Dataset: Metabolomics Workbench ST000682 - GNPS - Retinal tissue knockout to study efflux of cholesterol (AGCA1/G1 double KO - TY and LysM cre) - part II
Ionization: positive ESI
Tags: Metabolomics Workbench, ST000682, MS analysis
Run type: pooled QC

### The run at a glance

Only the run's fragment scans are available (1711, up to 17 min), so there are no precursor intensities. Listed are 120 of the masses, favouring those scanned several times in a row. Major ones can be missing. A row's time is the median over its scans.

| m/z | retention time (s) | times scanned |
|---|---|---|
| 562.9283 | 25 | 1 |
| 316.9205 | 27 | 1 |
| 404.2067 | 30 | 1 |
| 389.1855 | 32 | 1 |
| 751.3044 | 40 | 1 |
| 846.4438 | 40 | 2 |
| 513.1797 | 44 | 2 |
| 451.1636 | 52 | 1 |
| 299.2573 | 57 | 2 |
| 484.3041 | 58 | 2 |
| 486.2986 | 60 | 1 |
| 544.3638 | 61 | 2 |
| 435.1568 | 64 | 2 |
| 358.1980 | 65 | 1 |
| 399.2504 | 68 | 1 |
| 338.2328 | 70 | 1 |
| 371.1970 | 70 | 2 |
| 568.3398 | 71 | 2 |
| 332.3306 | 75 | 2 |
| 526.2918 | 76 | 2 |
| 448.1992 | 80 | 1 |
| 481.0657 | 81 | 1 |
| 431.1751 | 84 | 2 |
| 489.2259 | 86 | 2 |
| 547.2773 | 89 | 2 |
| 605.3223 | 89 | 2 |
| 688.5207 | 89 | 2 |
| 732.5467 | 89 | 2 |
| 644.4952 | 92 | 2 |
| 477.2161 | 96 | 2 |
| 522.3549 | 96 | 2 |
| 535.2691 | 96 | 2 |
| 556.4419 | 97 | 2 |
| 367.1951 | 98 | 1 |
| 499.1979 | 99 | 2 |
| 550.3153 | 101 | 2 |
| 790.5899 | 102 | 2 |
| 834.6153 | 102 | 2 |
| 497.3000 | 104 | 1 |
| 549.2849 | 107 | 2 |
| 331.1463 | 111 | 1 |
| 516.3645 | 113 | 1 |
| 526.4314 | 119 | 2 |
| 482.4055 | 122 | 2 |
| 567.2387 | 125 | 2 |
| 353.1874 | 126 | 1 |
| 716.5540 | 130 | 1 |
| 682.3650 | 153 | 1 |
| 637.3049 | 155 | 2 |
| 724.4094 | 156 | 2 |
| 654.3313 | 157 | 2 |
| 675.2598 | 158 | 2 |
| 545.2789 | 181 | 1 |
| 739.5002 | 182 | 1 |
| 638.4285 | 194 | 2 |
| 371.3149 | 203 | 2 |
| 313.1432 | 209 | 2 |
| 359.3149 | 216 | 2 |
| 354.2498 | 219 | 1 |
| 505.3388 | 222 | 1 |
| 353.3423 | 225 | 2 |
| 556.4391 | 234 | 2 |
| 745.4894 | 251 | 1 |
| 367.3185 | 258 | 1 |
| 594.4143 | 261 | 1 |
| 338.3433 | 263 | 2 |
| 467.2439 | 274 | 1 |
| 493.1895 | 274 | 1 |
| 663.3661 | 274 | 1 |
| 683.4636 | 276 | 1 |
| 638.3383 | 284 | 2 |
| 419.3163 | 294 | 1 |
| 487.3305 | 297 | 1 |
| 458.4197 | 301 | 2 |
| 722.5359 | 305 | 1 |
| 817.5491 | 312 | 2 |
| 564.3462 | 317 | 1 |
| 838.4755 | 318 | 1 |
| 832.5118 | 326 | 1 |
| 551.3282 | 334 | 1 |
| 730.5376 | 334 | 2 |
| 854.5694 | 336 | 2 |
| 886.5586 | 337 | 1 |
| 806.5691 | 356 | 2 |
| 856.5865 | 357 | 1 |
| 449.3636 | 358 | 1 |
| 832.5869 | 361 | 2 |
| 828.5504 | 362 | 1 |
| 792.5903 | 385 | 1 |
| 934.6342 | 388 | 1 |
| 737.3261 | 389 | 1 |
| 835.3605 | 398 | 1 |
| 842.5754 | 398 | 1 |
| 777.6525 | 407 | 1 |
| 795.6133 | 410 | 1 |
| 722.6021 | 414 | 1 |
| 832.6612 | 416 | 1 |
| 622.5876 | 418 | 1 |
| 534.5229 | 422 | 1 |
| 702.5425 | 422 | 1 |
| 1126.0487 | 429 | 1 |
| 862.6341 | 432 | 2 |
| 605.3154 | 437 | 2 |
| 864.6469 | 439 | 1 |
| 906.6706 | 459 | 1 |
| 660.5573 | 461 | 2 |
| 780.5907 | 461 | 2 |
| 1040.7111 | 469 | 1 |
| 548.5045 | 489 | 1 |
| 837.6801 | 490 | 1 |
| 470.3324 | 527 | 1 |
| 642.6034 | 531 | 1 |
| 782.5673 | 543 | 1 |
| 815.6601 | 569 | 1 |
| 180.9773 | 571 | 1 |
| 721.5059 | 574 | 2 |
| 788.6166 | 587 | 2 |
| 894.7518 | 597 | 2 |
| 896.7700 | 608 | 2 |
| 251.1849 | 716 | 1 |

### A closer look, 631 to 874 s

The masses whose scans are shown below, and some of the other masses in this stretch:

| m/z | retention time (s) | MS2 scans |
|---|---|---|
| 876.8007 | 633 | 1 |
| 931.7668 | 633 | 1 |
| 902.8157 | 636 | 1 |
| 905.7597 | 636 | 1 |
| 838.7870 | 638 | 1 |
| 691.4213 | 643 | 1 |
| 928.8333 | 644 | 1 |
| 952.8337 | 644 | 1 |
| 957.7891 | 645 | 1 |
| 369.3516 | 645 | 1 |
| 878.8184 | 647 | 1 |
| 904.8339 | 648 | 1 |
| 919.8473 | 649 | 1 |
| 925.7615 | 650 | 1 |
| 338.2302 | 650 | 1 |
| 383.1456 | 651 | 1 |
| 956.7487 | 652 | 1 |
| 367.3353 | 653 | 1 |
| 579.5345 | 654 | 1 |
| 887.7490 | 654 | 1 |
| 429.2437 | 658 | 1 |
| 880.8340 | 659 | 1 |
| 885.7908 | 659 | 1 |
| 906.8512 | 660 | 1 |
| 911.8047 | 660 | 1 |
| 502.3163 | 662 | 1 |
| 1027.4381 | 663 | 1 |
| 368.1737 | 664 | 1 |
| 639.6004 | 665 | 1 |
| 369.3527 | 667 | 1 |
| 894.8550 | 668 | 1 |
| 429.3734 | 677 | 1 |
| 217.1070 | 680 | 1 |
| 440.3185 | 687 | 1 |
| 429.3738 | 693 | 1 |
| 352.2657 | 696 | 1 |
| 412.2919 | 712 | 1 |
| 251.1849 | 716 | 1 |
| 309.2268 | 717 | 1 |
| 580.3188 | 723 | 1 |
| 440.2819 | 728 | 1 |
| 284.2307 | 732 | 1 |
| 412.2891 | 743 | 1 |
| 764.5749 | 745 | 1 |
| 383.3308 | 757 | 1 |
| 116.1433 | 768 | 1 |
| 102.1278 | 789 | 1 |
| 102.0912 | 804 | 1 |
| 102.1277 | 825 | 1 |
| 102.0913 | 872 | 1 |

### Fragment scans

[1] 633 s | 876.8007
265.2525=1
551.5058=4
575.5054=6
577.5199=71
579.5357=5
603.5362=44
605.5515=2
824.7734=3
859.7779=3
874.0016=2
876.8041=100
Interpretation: Lipid: TG 52:2 (C55H102O6, [M+NH4]+). Sum composition; the individual chains are not resolved.
Annotated peaks: 551.5058 = C35H67O4+; 575.5054 = C37H67O4+; 577.5199 = C37H69O4+; 579.5357 = C37H71O4+; 603.5362 = C39H71O4+; 859.7779 = C55H103O6+ loss of NH3; 876.8041 = precursor

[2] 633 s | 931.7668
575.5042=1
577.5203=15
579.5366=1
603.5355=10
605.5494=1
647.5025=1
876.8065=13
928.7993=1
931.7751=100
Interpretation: Best ion formula, uncertain: C59H104NaO6+.
Annotated peaks: 647.5025 = C41H68NaO4+; 931.7751 = precursor

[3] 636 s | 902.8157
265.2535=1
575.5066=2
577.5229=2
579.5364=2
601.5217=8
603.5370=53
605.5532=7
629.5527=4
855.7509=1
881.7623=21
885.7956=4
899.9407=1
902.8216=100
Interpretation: [M+NH4]+ of TG 54:3, C57H104O6 (rule-based lipid annotation). Sum composition; the individual chains are not resolved.
Annotated peaks: 601.5217 = C39H69O4+; 603.5370 = C39H71O4+; 605.5532 = C39H73O4+; 629.5527 = C41H73O4+; 885.7956 = C57H105O6+ loss of NH3; 902.8216 = precursor

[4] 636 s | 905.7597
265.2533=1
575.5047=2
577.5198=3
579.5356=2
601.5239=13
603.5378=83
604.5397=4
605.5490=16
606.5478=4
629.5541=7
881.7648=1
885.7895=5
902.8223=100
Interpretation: Best ion formula, uncertain: C59H101O6+. Likely class: Glycerolipids.
Annotated peaks: 601.5239 = C39H69O4+; 603.5378 = C39H71O4+; 605.5490 = C39H73O4+; 629.5541 = C41H73O4+

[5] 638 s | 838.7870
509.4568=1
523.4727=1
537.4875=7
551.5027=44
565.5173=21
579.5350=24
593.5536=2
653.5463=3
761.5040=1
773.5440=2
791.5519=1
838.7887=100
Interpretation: triacylglycerol; TG 49:0; C52H100O6; [M+NH4]+. Only the total of carbons and double bonds is known.
Annotated peaks: 537.4875 = C34H65O4+; 551.5027 = C35H67O4+; 565.5173 = C36H69O4+; 579.5350 = C37H71O4+; 593.5536 = C38H73O4+; 838.7887 = precursor

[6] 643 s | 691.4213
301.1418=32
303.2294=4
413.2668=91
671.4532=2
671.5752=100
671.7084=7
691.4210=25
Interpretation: Best ion formula, uncertain: C40H60NaO8+.
Structure candidates for C40H60O8 [M+Na]+, most likely first: CCC(C)C(=O)c1c(O)c(CC=C(C)C)c(O)c(C(CCCCC(C)C)c2c(O)c(CC=C(C)C)c(O)c(C(O)C(C)CC)c2O)c1O (in silico): 0.15; something else: 0.85

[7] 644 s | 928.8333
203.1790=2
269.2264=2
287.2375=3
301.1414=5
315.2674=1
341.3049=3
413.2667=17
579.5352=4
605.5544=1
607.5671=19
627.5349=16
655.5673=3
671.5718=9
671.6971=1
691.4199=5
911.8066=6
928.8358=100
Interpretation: triacylglycerol; TG 56:4; C59H106O6; [M+NH4]+.
Annotated peaks: 203.1790 = C15H23+; 269.2264 = C20H29+; 287.2375 = C20H31O+; 341.3049 = C21H41O3+; 413.2667 = C26H37O4+; 579.5352 = C37H71O4+; 605.5544 = C39H73O4+; 607.5671 = C39H75O4+; 627.5349 = C41H71O4+; 655.5673 = C43H75O4+; 911.8066 = C59H107O6+ loss of NH3; 928.8358 = precursor

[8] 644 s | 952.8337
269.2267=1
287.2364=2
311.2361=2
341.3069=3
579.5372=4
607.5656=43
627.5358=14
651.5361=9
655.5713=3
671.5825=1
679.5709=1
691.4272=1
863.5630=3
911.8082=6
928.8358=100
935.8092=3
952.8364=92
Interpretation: The ion is C61H110NO6+.

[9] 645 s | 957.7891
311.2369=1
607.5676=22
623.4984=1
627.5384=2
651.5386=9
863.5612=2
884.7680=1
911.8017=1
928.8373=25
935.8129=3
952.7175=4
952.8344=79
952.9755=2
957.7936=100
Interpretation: The ion is C61H106NaO6+. This ion alone may not settle the call.

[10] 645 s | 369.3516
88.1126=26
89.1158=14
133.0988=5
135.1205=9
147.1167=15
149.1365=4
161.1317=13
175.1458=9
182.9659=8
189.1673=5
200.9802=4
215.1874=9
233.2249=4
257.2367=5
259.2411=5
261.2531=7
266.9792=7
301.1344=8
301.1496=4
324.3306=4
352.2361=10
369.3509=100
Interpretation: The ion is C27H45+. A better scan would help confirm this.

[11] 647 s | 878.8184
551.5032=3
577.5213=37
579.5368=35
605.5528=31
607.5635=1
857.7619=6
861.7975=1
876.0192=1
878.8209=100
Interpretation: [M+NH4]+ of TG 52:1, C55H104O6 (rule-based lipid annotation).
Annotated peaks: 551.5032 = C35H67O4+; 577.5213 = C37H69O4+; 579.5368 = C37H71O4+; 605.5528 = C39H73O4+; 878.8209 = precursor

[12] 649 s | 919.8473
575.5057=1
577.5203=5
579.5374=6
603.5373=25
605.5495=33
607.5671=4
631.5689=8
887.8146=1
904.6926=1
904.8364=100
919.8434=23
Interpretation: Best ion formula, uncertain: C57H111N2O6+. This ion alone may not settle the call.

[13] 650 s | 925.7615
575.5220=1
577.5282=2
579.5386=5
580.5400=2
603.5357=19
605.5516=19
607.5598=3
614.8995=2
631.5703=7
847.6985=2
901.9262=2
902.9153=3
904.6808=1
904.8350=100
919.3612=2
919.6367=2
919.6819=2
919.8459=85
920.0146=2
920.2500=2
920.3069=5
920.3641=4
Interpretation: The ion is C57H106KO6+. This ion alone may not settle the call. Much of the strong signal is not assigned to this ion.

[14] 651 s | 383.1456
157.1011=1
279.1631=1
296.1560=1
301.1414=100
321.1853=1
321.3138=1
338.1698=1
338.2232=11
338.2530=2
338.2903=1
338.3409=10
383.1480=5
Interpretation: Best ion formula, uncertain: C20H24NaO6+.
Annotated peaks: 301.1414 = C16H22NaO4+ loss of C4H2O2; 383.1480 = precursor

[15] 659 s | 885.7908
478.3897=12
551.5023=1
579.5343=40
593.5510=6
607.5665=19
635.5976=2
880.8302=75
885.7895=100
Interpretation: The ion is C55H106NaO6+.

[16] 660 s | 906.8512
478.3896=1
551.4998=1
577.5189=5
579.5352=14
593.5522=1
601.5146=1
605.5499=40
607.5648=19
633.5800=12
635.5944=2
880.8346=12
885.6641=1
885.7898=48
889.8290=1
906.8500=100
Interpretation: The ion is C57H112NO6+. Likely class: Glycerolipids.
Annotated peaks: 577.5189 = C37H69O4+; 579.5352 = C37H71O4+; 605.5499 = C39H73O4+; 607.5648 = C39H75O4+; 633.5800 = C41H77O4+; 880.8346 = C55H110NO6+ loss of C2H2; 906.8500 = precursor

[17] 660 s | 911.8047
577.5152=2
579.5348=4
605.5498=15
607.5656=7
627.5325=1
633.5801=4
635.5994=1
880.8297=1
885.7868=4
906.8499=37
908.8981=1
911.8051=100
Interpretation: The ion is C57H108NaO6+. This ion alone may not settle the call.

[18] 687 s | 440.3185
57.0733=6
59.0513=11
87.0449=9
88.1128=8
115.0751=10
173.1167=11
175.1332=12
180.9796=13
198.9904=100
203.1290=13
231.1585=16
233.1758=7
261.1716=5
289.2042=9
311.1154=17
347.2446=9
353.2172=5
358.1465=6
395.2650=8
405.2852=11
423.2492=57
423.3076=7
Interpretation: Fragments with one fitting formula: 88.1128 C5H14N+, 87.0449 C4H7O2+.

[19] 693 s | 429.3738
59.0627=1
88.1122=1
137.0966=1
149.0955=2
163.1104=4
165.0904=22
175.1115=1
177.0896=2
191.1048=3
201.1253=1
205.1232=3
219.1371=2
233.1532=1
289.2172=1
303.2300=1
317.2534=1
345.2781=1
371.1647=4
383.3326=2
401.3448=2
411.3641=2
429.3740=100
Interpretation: The ion is C29H49O2+.
Structure candidates, most likely first: Cc1c(C)c2c(c(C)c1O)C=CC(C)(CCCC(C)CCCC(C)CCCC(C)C)O2 as [M+H]+: 0.12; Tocopherylquinone, CC1=C(C)C(=O)C(CCC(C)(O)CCCC(C)CCCC(C)CCCC(C)C)=C(C)C1=O as [M+H-H2O]+: 0.09; Cc1c(C)c2c(c(C)c1O)CCC(C)(CCCC(C)CCCC(C)CCCC(C)(C)O)O2 as [M+H-H2O]+: 0.04; 13-hydroxy-alpha-tocopherol, Cc1c(C)c2c(c(C)c1O)CCC(C)(CCCC(C)CCCC(C)CCCC(C)CO)O2 as [M+H-H2O]+: 0.03; something else: 0.72
Annotated peaks: 137.0966 = C9H13O+; 149.0955 = C10H13O+; 165.0904 = C10H13O2+; 175.1115 = C12H15O+; 205.1232 = C13H17O2+; 219.1371 = C14H19O2+; 233.1532 = C15H21O2+ loss of C14H28; 345.2781 = C23H37O2+ loss of C6H12; 383.3326 = C27H43O+ loss of C2H6O; 411.3641 = C29H47O+ loss of H2O; 429.3740 = precursor

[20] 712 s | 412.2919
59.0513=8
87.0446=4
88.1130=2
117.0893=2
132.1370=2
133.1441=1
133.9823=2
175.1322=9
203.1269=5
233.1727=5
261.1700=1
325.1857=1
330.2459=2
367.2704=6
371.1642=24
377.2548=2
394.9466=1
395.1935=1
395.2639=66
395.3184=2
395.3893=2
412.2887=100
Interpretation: Best ion formula, uncertain: C19H42NO8+.
Structure candidates for C19H38O8 [M+NH4]+, most likely first: CC(O)COC(C)COC(C)COC(C)COC(C)COC(C)COC=O (in silico): 0.12; something else: 0.88
Annotated peaks: 87.0446 = C4H7O2+; 175.1322 = C9H19O3+; 203.1269 = C10H19O4+; 367.2704 = C18H39O7+ loss of CH3NO; 395.2639 = C19H39O8+ loss of NH3; 412.2887 = precursor

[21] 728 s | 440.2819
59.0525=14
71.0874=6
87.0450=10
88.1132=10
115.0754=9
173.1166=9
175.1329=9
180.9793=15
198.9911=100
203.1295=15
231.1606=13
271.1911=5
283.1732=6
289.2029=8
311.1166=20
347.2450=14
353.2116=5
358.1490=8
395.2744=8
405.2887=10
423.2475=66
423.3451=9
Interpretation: Fragments with one fitting formula: 88.1132 C5H14N+, 87.0450 C4H7O2+.

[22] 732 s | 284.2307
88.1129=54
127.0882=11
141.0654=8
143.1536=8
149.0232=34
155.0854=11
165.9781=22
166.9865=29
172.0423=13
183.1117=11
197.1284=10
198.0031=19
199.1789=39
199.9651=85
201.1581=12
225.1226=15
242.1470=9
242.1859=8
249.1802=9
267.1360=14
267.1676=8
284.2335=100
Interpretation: Fragments with one fitting formula: 143.1536 C8H19N2+, 88.1129 C5H14N+.

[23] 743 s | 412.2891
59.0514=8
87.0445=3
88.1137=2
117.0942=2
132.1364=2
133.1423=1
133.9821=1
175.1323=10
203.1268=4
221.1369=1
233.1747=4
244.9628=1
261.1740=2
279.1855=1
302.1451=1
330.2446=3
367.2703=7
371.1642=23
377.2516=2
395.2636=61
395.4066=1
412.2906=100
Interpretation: Neutral losses: NH3 to 395.2636. Fragments with one fitting formula: 87.0445 C4H7O2+.

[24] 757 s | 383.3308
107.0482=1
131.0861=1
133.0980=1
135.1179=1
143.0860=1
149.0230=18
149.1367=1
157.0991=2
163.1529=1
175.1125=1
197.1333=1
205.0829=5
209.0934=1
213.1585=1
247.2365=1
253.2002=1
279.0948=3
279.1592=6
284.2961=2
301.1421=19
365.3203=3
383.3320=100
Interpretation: Best ion formula, uncertain: C27H43O+. This spectrum alone may not be enough to confirm it.

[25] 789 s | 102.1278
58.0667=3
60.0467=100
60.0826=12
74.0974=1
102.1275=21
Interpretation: Best ion formula, uncertain: C6H16N+. Much of the strong signal is not assigned to this ion.

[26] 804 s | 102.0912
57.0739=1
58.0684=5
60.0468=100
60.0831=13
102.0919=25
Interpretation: Best ion formula, uncertain: C5H12NO+. Much of the strong signal is not assigned to this ion.

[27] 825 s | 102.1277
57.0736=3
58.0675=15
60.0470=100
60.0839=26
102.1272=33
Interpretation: Best ion formula, uncertain: C6H16N+. Much of the strong signal is not assigned to this ion.

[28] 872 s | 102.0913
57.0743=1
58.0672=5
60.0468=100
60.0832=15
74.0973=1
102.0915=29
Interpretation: Best ion formula, uncertain: C5H12NO+. Much of the strong signal is not assigned to this ion.

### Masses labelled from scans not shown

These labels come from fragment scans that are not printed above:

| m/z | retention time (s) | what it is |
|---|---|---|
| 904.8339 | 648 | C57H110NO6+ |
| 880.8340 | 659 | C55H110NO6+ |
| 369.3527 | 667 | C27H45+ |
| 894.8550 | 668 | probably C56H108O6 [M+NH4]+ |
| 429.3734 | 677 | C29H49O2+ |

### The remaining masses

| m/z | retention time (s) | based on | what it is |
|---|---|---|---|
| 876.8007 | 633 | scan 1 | TG 52:2, C55H102O6 [M+NH4]+ |
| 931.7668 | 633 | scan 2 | tentatively C59H104NaO6+ |
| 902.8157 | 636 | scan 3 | TG 54:3, C57H104O6 [M+NH4]+ |
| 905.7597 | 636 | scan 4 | tentatively C59H101O6+ |
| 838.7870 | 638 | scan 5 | TG 49:0, C52H100O6 [M+NH4]+ |
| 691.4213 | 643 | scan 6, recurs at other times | tentatively C40H60NaO8+ (perhaps background, or a peak's tail) |
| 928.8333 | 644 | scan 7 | TG 56:4, C59H106O6 [M+NH4]+ |
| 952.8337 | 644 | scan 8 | probably C61H110NO6+ |
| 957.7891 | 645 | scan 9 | probably C61H106NaO6+ |
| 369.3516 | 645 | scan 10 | probably C27H45+ |
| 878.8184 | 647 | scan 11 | TG 52:1, C55H104O6 [M+NH4]+ |
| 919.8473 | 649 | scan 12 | tentatively C57H111N2O6+ |
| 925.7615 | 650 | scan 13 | probably C57H106KO6+ (the spectrum may be mixed) |
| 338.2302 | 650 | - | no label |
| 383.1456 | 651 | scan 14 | tentatively C20H24NaO6+ |
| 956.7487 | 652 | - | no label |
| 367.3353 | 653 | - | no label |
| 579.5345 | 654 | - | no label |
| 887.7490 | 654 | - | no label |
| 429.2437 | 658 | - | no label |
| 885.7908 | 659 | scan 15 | probably C55H106NaO6+ |
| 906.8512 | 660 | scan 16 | C57H112NO6+ |
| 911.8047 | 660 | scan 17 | probably C57H108NaO6+ |
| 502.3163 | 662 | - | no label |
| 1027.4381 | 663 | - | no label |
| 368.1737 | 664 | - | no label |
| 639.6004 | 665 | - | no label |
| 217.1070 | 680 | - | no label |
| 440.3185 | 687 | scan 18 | no label |
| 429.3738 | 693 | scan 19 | C29H49O2+ |
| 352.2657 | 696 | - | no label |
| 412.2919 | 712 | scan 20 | tentatively C19H42NO8+ |
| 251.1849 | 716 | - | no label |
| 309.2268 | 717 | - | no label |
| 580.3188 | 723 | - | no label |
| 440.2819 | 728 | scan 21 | no label |
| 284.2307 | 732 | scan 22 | no label |
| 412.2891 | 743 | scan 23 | no label |
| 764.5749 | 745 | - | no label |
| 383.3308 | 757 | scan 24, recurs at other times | tentatively C27H43O+ (perhaps background, or a peak's tail) |
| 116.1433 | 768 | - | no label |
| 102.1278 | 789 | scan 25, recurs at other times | tentatively C6H16N+ (the spectrum may be mixed) (perhaps background, or a peak's tail) |
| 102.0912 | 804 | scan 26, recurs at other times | tentatively C5H12NO+ (the spectrum may be mixed) (perhaps background, or a peak's tail) |
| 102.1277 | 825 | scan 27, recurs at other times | tentatively C6H16N+ (the spectrum may be mixed) (perhaps background, or a peak's tail) |
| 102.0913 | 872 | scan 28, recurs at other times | tentatively C5H12NO+ (the spectrum may be mixed) (perhaps background, or a peak's tail) |